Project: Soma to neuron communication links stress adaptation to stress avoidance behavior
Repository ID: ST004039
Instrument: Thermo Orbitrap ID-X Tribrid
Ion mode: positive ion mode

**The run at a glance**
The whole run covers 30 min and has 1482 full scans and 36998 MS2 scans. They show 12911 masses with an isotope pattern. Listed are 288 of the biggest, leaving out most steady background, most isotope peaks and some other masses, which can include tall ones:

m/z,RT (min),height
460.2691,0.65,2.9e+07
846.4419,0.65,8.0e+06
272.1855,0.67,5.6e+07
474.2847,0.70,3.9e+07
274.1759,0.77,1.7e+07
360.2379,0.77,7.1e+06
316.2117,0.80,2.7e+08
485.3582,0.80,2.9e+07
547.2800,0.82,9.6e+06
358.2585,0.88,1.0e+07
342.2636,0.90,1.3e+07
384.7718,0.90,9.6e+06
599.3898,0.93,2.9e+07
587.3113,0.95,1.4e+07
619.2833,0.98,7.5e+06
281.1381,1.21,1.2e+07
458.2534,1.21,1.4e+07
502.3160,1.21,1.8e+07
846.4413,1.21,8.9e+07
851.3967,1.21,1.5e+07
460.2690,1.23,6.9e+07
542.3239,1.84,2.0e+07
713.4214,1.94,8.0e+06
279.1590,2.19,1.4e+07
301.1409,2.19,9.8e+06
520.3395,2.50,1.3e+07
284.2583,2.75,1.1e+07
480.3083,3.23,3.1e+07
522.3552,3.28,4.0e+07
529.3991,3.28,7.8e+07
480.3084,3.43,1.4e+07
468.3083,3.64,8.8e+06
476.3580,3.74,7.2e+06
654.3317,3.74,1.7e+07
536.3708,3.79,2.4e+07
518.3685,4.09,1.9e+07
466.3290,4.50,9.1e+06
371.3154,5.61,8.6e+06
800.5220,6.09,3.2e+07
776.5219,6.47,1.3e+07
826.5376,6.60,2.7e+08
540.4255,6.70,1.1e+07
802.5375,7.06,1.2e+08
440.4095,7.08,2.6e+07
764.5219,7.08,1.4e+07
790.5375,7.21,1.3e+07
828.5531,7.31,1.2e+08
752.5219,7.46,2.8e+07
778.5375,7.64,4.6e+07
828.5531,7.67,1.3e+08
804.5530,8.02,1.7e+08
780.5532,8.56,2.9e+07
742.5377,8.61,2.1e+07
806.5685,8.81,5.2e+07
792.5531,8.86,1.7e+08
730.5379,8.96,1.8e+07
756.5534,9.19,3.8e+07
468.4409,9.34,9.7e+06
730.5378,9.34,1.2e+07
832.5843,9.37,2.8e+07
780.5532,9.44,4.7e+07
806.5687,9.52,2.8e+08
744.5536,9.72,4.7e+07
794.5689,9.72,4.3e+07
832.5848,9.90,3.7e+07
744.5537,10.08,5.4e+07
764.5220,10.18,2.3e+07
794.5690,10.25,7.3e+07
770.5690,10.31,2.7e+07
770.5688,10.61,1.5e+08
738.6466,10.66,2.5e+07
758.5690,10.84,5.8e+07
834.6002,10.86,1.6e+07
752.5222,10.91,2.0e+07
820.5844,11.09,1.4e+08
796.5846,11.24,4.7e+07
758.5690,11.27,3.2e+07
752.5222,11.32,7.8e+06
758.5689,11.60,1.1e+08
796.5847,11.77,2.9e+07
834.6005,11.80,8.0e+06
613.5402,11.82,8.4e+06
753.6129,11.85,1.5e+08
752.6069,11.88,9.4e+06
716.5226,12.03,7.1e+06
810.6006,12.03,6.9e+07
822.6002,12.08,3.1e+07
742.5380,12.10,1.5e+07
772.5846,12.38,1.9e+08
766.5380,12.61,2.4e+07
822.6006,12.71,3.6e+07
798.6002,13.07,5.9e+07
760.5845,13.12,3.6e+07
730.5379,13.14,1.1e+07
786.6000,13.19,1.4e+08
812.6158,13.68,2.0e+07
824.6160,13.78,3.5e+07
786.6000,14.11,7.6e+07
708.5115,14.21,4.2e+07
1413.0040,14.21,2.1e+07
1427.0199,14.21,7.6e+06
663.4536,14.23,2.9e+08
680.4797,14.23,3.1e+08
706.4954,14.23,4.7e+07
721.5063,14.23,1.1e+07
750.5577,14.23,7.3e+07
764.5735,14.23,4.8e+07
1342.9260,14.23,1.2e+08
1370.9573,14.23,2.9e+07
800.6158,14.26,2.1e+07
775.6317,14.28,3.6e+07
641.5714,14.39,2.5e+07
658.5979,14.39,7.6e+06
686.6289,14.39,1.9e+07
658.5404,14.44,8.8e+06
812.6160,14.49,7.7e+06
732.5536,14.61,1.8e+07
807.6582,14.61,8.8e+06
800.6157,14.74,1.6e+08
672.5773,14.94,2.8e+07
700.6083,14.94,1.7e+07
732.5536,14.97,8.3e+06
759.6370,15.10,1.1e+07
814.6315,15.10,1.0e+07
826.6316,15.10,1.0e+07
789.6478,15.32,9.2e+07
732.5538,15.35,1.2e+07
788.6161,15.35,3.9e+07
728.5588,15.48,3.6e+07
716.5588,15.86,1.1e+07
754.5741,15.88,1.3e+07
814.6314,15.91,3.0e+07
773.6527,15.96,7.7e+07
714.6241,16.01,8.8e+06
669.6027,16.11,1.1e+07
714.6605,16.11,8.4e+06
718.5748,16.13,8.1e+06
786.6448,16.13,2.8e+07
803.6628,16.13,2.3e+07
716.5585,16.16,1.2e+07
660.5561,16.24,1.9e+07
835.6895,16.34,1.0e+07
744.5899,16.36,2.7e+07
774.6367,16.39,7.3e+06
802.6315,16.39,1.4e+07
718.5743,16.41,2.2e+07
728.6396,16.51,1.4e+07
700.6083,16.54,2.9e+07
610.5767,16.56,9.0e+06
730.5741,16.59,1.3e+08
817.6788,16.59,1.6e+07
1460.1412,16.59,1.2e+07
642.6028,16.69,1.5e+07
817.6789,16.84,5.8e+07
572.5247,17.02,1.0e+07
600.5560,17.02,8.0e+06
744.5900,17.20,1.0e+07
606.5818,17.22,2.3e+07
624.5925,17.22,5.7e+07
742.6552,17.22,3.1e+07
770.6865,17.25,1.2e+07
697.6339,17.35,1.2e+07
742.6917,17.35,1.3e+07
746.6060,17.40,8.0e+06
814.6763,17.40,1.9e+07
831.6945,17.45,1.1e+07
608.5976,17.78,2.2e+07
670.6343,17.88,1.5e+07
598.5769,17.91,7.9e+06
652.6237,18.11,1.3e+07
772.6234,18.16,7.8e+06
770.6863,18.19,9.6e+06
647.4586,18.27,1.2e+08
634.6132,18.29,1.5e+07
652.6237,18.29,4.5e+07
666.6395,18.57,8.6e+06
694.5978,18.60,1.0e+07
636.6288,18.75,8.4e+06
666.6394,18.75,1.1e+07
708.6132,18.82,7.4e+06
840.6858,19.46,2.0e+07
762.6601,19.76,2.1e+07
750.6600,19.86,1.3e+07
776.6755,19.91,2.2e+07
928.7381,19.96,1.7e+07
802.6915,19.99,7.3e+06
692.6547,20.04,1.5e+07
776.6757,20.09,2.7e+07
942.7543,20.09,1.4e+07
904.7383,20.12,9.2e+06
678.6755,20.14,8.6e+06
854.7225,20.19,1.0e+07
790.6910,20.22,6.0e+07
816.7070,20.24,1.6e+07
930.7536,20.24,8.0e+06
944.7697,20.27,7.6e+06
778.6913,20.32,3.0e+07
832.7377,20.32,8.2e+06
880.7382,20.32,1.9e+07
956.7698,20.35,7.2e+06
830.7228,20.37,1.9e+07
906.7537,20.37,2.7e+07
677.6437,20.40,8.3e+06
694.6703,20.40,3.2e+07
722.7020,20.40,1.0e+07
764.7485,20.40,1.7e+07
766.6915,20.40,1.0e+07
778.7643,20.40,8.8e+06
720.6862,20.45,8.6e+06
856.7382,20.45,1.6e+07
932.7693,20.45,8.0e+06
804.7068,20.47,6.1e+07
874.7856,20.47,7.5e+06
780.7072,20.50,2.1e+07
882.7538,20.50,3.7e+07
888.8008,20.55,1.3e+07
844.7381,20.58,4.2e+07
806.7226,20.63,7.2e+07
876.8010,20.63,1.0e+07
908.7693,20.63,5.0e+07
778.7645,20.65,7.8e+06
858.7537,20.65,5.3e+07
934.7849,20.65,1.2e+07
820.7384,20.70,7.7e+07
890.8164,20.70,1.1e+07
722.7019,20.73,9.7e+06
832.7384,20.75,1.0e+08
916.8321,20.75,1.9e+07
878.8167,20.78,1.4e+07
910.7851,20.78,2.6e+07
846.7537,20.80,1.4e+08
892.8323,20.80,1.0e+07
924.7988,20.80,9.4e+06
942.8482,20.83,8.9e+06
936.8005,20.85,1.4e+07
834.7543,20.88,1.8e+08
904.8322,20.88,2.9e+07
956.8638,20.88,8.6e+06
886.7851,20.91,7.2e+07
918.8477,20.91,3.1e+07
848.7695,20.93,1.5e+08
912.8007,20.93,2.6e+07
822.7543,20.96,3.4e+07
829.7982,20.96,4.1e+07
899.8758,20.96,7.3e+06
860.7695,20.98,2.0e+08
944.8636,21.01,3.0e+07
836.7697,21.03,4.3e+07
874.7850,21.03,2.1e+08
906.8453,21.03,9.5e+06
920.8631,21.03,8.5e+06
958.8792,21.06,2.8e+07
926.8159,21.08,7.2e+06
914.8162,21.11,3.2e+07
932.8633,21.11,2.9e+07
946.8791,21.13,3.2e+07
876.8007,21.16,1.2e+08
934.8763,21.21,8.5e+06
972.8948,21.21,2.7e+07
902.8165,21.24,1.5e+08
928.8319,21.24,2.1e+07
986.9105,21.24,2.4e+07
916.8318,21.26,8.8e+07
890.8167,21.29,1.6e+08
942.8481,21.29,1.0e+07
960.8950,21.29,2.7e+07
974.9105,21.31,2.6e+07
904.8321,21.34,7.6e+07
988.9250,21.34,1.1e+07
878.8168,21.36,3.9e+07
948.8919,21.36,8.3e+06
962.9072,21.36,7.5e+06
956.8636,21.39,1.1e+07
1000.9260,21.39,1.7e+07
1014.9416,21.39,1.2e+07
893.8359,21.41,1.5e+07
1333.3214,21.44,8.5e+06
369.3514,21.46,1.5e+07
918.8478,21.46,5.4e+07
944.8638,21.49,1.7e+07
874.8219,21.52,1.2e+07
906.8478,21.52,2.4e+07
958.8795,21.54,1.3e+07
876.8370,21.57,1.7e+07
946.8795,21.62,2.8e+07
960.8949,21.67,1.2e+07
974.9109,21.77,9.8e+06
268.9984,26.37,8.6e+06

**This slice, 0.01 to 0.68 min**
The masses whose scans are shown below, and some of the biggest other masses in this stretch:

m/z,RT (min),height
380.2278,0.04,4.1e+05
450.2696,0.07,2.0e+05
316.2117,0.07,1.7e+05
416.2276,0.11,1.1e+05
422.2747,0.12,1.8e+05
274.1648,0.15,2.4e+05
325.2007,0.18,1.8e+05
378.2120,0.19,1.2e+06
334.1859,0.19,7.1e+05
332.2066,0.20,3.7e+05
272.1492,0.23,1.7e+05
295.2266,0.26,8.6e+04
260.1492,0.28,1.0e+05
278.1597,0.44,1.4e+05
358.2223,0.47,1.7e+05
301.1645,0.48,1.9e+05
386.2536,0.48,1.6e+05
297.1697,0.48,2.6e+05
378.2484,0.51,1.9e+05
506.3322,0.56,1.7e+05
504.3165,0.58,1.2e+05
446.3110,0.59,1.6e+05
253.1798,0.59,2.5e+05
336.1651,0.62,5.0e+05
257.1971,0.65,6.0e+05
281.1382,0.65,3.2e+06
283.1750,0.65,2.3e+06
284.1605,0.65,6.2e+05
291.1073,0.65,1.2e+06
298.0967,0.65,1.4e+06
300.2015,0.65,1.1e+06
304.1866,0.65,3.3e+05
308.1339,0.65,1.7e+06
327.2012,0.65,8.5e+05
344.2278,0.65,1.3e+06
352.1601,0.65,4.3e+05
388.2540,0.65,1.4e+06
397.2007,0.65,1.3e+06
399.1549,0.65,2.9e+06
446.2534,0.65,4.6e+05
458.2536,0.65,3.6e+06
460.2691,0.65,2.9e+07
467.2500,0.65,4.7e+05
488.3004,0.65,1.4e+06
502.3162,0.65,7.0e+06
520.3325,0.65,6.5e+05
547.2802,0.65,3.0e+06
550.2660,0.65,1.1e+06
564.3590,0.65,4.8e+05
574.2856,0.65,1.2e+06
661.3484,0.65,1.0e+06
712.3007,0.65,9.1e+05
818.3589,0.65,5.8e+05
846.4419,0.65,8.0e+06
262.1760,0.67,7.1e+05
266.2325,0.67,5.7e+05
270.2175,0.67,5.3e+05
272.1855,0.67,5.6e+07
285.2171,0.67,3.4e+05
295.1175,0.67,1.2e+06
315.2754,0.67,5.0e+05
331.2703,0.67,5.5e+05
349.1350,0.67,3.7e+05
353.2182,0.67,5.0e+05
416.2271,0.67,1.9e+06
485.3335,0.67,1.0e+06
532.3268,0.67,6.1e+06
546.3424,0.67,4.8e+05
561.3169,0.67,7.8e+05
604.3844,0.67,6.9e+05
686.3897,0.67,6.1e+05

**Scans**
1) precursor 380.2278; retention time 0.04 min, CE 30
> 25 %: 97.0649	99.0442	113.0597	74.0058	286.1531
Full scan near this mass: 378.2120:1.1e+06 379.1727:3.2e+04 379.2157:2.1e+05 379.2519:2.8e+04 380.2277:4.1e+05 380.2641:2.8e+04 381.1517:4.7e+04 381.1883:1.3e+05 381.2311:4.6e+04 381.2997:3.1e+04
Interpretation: Tentative composition C17H34NO8+. This ion alone may not settle the call. Confidence 0.83.
Fragment ions:
113.0597 C6H9O2+
99.0442 C5H7O2+
97.0649 C6H9O+

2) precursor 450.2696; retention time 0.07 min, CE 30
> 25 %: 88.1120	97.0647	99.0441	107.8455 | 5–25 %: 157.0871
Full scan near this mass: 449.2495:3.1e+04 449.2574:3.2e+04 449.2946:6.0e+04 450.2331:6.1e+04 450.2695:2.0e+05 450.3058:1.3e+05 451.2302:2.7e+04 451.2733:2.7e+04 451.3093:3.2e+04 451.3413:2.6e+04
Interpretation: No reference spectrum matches. Candidate ion formulas, none certain: C21H40NO9+, score 0.77. If C21H40NO9+: fragment formulas: 99.0441 C5H7O2+, 97.0647 C6H9O+. The spectrum may be mixed.

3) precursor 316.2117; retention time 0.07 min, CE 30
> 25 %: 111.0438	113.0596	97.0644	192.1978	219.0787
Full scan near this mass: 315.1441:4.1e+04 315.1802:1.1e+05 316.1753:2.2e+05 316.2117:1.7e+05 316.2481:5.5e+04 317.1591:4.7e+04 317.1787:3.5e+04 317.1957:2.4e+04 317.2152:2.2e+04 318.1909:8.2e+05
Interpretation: Composition C16H30NO5+; not identified further. Confidence 0.96.
Fragment ions:
113.0596 C6H9O2+
111.0438 C6H7O2+
97.0644 C6H9O+

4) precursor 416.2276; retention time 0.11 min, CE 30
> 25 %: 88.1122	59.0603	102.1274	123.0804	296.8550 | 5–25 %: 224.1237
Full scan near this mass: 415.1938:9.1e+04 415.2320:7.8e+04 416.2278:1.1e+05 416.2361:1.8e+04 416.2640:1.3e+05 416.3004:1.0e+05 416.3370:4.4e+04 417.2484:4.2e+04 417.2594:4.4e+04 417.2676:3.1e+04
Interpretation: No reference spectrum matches. No formula scored well. Low-mass fragments fit 123.0804 C8H11O+, 102.1274 C6H16N+, 88.1122 C5H14N+, 59.0603 C2H7N2+. The spectrum may be mixed.

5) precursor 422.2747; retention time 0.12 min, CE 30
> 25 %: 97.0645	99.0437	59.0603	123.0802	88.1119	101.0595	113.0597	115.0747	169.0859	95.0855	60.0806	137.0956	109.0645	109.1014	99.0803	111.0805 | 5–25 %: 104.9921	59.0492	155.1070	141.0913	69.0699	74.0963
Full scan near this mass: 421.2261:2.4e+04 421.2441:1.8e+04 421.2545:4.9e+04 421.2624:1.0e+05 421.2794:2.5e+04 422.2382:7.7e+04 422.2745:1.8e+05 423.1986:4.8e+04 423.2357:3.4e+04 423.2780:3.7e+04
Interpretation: Composition C20H40NO8+; not identified further. Confidence 0.93.
Fragment ions:
169.0859 C9H13O3+
155.1070 C9H15O2+
141.0913 C8H13O2+
137.0956 C9H13O+
123.0802 C8H11O+
115.0747 C6H11O2+
113.0597 C6H9O2+
111.0805 C7H11O+
109.1014 C8H13+
109.0645 C7H9O+
101.0595 C5H9O2+
99.0803 C6H11O+
99.0437 C5H7O2+
97.0645 C6H9O+
95.0855 C7H11+
69.0699 C5H9+
59.0492 C3H7O+

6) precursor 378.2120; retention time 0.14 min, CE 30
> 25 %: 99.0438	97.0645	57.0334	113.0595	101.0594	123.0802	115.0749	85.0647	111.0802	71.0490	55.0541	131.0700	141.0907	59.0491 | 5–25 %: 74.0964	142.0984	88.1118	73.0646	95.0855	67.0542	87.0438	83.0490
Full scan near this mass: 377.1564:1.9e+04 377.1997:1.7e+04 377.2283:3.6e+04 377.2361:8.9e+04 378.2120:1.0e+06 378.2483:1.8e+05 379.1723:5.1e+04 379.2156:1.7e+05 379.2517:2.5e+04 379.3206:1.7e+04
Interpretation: Tentative composition C17H32NO8+. Confidence 0.56.
Fragment ions:
141.0907 C8H13O2+
131.0700 C6H11O3+
123.0802 C8H11O+
115.0749 C6H11O2+
113.0595 C6H9O2+
111.0802 C7H11O+
101.0594 C5H9O2+
99.0438 C5H7O2+
97.0645 C6H9O+
95.0855 C7H11+
88.1118 C5H14N+
87.0438 C4H7O2+
85.0647 C5H9O+
83.0490 C5H7O+
74.0964 C4H12N+
73.0646 C4H9O+
71.0490 C4H7O+
67.0542 C5H7+
59.0491 C3H7O+
57.0334 C3H5O+
55.0541 C4H7+

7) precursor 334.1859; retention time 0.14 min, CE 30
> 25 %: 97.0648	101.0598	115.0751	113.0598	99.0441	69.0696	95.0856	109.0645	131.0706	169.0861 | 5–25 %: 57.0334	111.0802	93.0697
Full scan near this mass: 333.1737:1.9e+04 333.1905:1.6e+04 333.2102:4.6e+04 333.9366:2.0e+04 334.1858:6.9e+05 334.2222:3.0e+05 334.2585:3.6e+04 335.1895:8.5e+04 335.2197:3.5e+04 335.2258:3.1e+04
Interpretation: Composition C15H28NO7+; not identified further. Confidence 0.98.
Fragment ions:
169.0861 C9H13O3+ loss of C6H15NO4
131.0706 C6H11O3+
115.0751 C6H11O2+
113.0598 C6H9O2+
111.0802 C7H11O+
109.0645 C7H9O+
101.0598 C5H9O2+
99.0441 C5H7O2+
97.0648 C6H9O+
95.0856 C7H11+
93.0697 C7H9+
69.0696 C5H9+
57.0334 C3H5O+

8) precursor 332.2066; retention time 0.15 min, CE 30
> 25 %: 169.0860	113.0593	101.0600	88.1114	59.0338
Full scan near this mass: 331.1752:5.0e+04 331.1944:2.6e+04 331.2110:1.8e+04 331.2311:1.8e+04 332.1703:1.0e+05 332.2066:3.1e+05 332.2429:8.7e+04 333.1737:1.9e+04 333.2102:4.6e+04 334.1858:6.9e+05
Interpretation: Composition C16H30NO6+; not identified further. Confidence 0.90.
Fragment ions:
169.0860 C9H13O3+ loss of C7H17NO3
113.0593 C6H9O2+
101.0600 C5H9O2+
88.1114 C5H14N+

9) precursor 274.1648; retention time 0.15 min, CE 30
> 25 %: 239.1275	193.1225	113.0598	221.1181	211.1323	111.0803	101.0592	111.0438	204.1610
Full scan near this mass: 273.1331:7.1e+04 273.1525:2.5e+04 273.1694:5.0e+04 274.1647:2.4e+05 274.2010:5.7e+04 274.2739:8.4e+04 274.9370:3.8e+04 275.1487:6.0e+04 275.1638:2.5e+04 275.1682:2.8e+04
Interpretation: Likely formula C13H20O5 ([M+NH4]+, ion C13H24NO5+). Confidence 0.95.
Fragment ions:
239.1275 C13H19O4+ loss of H2O + NH3
211.1323 C12H19O3+ loss of CH5NO2
193.1225 C12H17O2+
113.0598 C6H9O2+ loss of C7H15NO3
111.0803 C7H11O+ loss of C6H13NO4
111.0438 C6H7O2+ loss of C7H17NO3
101.0592 C5H9O2+ loss of C8H15NO3
Candidates for C13H20O5 [M+NH4]+, with the chance of each:
0.20 CC1CC(C)(C2OC(=O)C(C)C(O)C2C)OC1=O
0.08 CC(=O)C1(C)CC2(O)CC(C)(C(C)=O)OC2(C)O1
0.72 not listed

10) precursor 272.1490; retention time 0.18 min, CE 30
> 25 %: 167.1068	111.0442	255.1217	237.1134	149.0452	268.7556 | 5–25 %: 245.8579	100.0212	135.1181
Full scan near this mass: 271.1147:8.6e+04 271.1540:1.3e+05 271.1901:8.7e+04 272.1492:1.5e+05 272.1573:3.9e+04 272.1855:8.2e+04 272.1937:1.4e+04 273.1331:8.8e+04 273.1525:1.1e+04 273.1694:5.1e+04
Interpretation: Composition C13H22NO5+; not identified further. This scan alone may not settle the call. Confidence 0.90.
Fragment ions:
255.1217 C13H19O5+ loss of NH3
167.1068 C10H15O2+ loss of C3H7NO3
111.0442 C6H7O2+ loss of C7H15NO3

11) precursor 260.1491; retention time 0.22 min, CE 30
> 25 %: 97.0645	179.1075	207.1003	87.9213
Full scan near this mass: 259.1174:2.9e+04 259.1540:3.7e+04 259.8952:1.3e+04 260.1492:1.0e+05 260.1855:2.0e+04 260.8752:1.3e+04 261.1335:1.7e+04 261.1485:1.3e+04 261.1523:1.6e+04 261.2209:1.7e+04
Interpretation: Composition C12H22NO5+; not identified further. Confidence 0.92.
Fragment ions:
207.1003 C12H15O3+ loss of 2 H2O + NH3
97.0645 C6H9O+ loss of C6H13NO4

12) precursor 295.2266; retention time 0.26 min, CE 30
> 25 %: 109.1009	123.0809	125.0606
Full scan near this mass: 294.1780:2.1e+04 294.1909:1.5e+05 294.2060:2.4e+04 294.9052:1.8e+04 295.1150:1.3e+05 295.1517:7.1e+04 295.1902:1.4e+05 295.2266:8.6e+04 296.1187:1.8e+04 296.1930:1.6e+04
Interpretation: Composition C18H31O3+; not identified further. Confidence 0.93.
Fragment ions:
123.0809 C8H11O+ loss of C10H20O2
109.1009 C8H13+ loss of C10H18O3
Candidates for C18H30O3 [M+H]+, with the chance of each:
0.26 CCCCC(C)CC1(CC)C=C(CC)C(=CC(=O)OC)O1
0.07 CCCCC(CC)CC1(C)C=C(CC)C(=CC(=O)OC)O1
0.67 not listed

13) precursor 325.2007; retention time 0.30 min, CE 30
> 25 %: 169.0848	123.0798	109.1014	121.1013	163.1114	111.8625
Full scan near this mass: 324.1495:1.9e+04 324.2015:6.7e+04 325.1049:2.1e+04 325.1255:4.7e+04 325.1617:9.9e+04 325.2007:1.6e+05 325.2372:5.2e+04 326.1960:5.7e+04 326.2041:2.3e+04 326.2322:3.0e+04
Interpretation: Composition C18H29O5+; not identified further. Confidence 0.97.
Fragment ions:
169.0848 C9H13O3+ loss of C9H16O2
163.1114 C11H15O+ loss of C7H14O4
123.0798 C8H11O+
121.1013 C9H13+
109.1014 C8H13+

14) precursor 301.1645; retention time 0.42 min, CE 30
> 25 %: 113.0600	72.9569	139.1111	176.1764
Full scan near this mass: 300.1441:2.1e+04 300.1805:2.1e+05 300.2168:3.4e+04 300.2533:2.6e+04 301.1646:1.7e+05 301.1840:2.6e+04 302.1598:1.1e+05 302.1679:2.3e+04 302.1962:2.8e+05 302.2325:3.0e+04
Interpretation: Composition C15H25O6+; not identified further. This ion alone may not settle the call. Confidence 0.96.
Fragment ions:
139.1111 C9H15O+ loss of C6H10O5
113.0600 C6H9O2+ loss of C9H16O4

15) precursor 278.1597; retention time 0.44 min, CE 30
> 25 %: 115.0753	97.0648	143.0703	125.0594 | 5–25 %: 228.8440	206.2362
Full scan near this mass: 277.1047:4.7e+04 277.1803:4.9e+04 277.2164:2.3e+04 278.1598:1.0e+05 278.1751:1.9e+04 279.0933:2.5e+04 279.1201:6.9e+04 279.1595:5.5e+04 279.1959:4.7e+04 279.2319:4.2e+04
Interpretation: Composition C12H24NO6+; not identified further. Confidence 0.93.
Fragment ions:
143.0703 C7H11O3+ loss of C5H13NO3
125.0594 C7H9O2+
115.0753 C6H11O2+ loss of C6H13NO4
97.0648 C6H9O+ loss of C6H15NO5

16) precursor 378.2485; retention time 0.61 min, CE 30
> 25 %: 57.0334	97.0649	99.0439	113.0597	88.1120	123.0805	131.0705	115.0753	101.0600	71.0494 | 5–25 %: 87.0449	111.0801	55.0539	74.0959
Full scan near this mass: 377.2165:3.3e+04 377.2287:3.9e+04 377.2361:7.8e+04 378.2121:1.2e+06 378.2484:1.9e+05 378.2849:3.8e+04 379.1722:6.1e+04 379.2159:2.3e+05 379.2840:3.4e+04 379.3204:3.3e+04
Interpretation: Composition C18H36NO7+; not identified further. Confidence 0.99.
Fragment ions:
131.0705 C6H11O3+
123.0805 C8H11O+
115.0753 C6H11O2+
113.0597 C6H9O2+
111.0801 C7H11O+
101.0600 C5H9O2+
99.0439 C5H7O2+
97.0649 C6H9O+
87.0449 C4H7O2+
71.0494 C4H7O+
57.0334 C3H5O+
55.0539 C4H7+

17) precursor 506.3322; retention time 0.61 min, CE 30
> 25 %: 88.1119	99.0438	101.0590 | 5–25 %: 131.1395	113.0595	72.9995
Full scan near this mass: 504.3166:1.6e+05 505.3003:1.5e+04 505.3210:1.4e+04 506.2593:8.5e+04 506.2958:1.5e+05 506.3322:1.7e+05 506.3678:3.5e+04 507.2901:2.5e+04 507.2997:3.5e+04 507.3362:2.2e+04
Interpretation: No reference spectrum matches. Candidate ion formulas, none certain: C25H48NO9+, score 0.47. Low-mass fragments fit 113.0595 C6H9O2+, 99.0438 C5H7O2+, 88.1119 C5H14N+. The spectrum may be mixed.

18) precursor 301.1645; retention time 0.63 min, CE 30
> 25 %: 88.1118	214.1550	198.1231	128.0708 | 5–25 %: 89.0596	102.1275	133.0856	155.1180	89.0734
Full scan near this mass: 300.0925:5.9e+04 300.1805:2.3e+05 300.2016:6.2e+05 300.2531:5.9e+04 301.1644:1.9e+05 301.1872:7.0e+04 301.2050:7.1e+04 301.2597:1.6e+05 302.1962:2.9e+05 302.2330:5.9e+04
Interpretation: Tentative composition C15H25O6+. This ion alone may not settle the call. Much of the strong signal is not assigned to this ion. The spectrum may be mixed.

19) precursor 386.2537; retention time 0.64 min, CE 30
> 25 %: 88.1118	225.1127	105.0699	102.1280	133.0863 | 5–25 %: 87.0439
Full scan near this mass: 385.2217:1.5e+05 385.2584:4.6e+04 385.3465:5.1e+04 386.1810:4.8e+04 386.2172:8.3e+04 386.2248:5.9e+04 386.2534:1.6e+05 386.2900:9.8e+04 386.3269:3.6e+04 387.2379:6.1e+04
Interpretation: Tentative composition C20H36NO6+. Confidence 0.87. The spectrum may be mixed.
Fragment ions:
225.1127 C12H17O4+ loss of C8H19NO2
133.0863 C6H13O3+
105.0699 C8H9+
102.1280 C6H16N+
88.1118 C5H14N+
87.0439 C4H7O2+

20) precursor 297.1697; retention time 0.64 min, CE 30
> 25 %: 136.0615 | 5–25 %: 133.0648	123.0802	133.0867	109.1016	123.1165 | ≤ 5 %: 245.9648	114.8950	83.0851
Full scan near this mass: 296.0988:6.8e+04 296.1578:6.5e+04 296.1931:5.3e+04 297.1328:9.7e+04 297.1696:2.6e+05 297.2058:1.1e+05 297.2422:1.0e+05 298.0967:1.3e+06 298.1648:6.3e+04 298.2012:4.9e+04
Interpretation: Tentative composition C16H25O5+. This ion alone may not settle the call. Much of the strong signal is not assigned to this ion. The spectrum may be mixed.

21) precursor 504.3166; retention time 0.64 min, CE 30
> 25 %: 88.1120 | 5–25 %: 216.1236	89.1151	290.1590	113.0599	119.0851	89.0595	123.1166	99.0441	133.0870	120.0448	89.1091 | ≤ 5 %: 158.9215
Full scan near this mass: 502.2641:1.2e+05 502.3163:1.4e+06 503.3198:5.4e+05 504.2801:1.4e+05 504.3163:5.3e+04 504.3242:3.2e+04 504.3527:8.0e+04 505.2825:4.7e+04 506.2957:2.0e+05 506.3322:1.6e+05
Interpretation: Tentative composition C25H46NO9+. This spectrum alone may not be enough to confirm it. Confidence 0.52. The spectrum may be mixed.
Fragment ions:
290.1590 C13H24NO6+
216.1236 C10H18NO4+
123.1166 C9H15+
119.0851 C9H11+
113.0599 C6H9O2+
99.0441 C5H7O2+
89.0595 C4H9O2+

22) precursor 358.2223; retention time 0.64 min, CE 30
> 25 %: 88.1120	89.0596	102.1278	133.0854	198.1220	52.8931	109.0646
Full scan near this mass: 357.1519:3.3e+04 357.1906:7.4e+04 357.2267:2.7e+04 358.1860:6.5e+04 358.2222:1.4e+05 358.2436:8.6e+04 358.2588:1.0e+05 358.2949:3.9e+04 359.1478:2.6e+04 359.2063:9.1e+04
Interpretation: Tentative composition C18H32NO6+. This scan alone may not settle the call. Confidence 0.83. The spectrum may be mixed.
Fragment ions:
133.0854 C6H13O3+
109.0646 C7H9O+
102.1278 C6H16N+
89.0596 C4H9O2+
88.1120 C5H14N+

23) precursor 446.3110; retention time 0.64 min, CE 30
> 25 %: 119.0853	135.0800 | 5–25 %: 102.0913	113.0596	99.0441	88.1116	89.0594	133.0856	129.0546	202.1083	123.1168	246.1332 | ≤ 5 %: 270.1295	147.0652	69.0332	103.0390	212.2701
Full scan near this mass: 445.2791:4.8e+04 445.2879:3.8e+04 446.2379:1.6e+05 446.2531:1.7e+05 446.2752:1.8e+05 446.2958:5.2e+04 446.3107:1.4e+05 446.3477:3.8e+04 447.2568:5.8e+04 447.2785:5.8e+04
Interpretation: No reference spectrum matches. Candidate ion formulas, none certain: C23H44NO7+, score 0.93. If C23H44NO7+: peaks explained: 246.1332 C11H20NO5+, 147.0652 C6H11O4+, 135.0800 C9H11O+, 133.0856 C6H13O3+, 129.0546 C6H9O3+, 123.1168 C9H15+, 119.0853 C9H11+, 113.0596 C6H9O2+, 103.0390 C4H7O3+, 102.0913 C5H12NO+, 99.0441 C5H7O2+, 89.0594 C4H9O2+, 88.1116 C5H14N+, 69.0332 C4H5O+. The spectrum may be mixed.

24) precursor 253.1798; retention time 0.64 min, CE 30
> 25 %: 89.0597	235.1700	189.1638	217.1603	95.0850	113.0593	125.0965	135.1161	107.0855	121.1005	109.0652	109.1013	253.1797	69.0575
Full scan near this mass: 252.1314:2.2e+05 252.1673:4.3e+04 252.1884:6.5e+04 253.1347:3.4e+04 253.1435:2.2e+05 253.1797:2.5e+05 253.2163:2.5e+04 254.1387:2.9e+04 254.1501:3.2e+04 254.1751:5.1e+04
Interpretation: Likely formula C15H24O3 ([M+H]+, ion C15H25O3+). Confidence 0.97.
Fragment ions:
253.1797 C15H25O3+ (precursor)
189.1638 C14H21+ loss of CH2O2 + H2O
135.1161 C10H15+ loss of C5H10O3
125.0965 C8H13O+ loss of C7H12O2
121.1005 C9H13+ loss of C6H12O3
113.0593 C6H9O2+ loss of C9H16O
109.1013 C8H13+ loss of C7H12O3
109.0652 C7H9O+ loss of C8H16O2
107.0855 C8H11+ loss of C7H14O3
95.0850 C7H11+ loss of C8H14O3
Candidates for C15H24O3 [M+H]+, with the chance of each:
0.19 CC(=CCCC1(C)C2CCC(C2)C1(C)O)C(=O)O
0.05 juvenile hormone III acid, CC(=CC(=O)O)CCC=C(C)CCC1OC1(C)C
0.76 not listed

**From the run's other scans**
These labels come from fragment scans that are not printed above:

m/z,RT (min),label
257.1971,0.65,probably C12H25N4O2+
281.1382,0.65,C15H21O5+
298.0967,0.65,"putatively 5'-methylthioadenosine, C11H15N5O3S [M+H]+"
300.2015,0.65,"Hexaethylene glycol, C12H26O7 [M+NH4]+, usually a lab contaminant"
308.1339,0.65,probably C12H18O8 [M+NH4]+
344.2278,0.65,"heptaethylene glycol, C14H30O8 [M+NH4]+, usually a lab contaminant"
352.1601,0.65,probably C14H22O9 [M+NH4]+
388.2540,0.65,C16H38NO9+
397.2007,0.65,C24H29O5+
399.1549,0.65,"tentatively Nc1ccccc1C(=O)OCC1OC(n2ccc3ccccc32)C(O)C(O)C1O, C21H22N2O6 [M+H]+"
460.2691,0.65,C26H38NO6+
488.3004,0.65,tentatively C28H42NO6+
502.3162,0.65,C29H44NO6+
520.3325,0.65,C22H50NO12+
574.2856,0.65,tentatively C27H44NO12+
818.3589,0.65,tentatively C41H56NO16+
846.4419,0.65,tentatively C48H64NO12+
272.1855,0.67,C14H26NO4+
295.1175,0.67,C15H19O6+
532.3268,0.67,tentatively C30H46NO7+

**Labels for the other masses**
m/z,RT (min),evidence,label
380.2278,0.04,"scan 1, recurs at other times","tentatively C17H34NO8+ (perhaps background, or a peak's tail)"
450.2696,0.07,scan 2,unknown
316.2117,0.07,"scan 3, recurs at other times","C16H30NO5+ (perhaps background, or a peak's tail)"
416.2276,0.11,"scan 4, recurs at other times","unknown (perhaps background, or a peak's tail)"
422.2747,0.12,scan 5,C20H40NO8+
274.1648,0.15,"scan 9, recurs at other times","probably C13H20O5 [M+NH4]+ (perhaps background, or a peak's tail)"
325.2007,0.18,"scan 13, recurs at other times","C18H29O5+ (perhaps background, or a peak's tail)"
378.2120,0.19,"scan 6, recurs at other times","tentatively C17H32NO8+ (perhaps background, or a peak's tail)"
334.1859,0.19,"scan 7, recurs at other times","C15H28NO7+ (perhaps background, or a peak's tail)"
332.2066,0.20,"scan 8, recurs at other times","C16H30NO6+ (perhaps background, or a peak's tail)"
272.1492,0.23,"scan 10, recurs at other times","probably C13H22NO5+ (perhaps background, or a peak's tail)"
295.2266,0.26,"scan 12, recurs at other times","C18H31O3+ (perhaps background, or a peak's tail)"
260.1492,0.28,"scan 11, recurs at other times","C12H22NO5+ (perhaps background, or a peak's tail)"
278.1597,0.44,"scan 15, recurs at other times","C12H24NO6+ (perhaps background, or a peak's tail)"
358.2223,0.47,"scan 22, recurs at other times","tentatively C18H32NO6+ (the spectrum may be mixed) (perhaps background, or a peak's tail)"
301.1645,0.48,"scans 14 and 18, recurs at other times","probably C15H25O6+ (perhaps background, or a peak's tail)"
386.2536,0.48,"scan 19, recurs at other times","tentatively C20H36NO6+ (the spectrum may be mixed) (perhaps background, or a peak's tail)"
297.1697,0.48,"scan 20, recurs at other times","tentatively C16H25O5+ (the spectrum may be mixed) (perhaps background, or a peak's tail)"
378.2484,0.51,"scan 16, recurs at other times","C18H36NO7+ (perhaps background, or a peak's tail)"
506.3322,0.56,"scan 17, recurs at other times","unknown (perhaps background, or a peak's tail)"
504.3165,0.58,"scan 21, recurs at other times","tentatively C25H46NO9+ (the spectrum may be mixed) (perhaps background, or a peak's tail)"
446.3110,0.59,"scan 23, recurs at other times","unknown (perhaps background, or a peak's tail)"
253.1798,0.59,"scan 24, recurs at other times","probably C15H24O3 [M+H]+ (perhaps background, or a peak's tail)"
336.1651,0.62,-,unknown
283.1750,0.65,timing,"probably [M+H]+ of the molecule that gives 300.2015 (Hexaethylene glycol), usually a lab contaminant"
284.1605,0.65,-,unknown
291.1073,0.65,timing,probably [M+H]+ of the molecule that gives 308.1339 (C12H18O8)
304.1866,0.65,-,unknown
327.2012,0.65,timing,"probably [M+H]+ of the molecule that gives 344.2278 (heptaethylene glycol), usually a lab contaminant"
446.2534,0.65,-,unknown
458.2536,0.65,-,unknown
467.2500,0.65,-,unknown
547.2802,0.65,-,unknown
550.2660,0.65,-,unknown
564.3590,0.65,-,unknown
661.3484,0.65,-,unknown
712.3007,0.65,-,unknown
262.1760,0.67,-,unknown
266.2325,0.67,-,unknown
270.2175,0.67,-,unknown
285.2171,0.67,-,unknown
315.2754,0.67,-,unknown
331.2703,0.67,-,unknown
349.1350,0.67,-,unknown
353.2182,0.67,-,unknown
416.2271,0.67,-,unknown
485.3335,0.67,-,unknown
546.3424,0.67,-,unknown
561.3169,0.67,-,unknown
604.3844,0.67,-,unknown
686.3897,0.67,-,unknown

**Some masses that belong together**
- At 0.65 min, 2 masses probably come from one molecule, heptaethylene glycol (C14H30O8), usually a lab contaminant: 344.2278 [M+NH4]+ and 327.2012 [M+H]+.
- At 0.65 min, 2 masses probably come from one molecule, Hexaethylene glycol (C12H26O7), usually a lab contaminant: 300.2015 [M+NH4]+ and 283.1750 [M+H]+.
- At 0.65 min, 2 masses probably come from one molecule, C12H18O8: 308.1339 [M+NH4]+ and 291.1073 [M+H]+.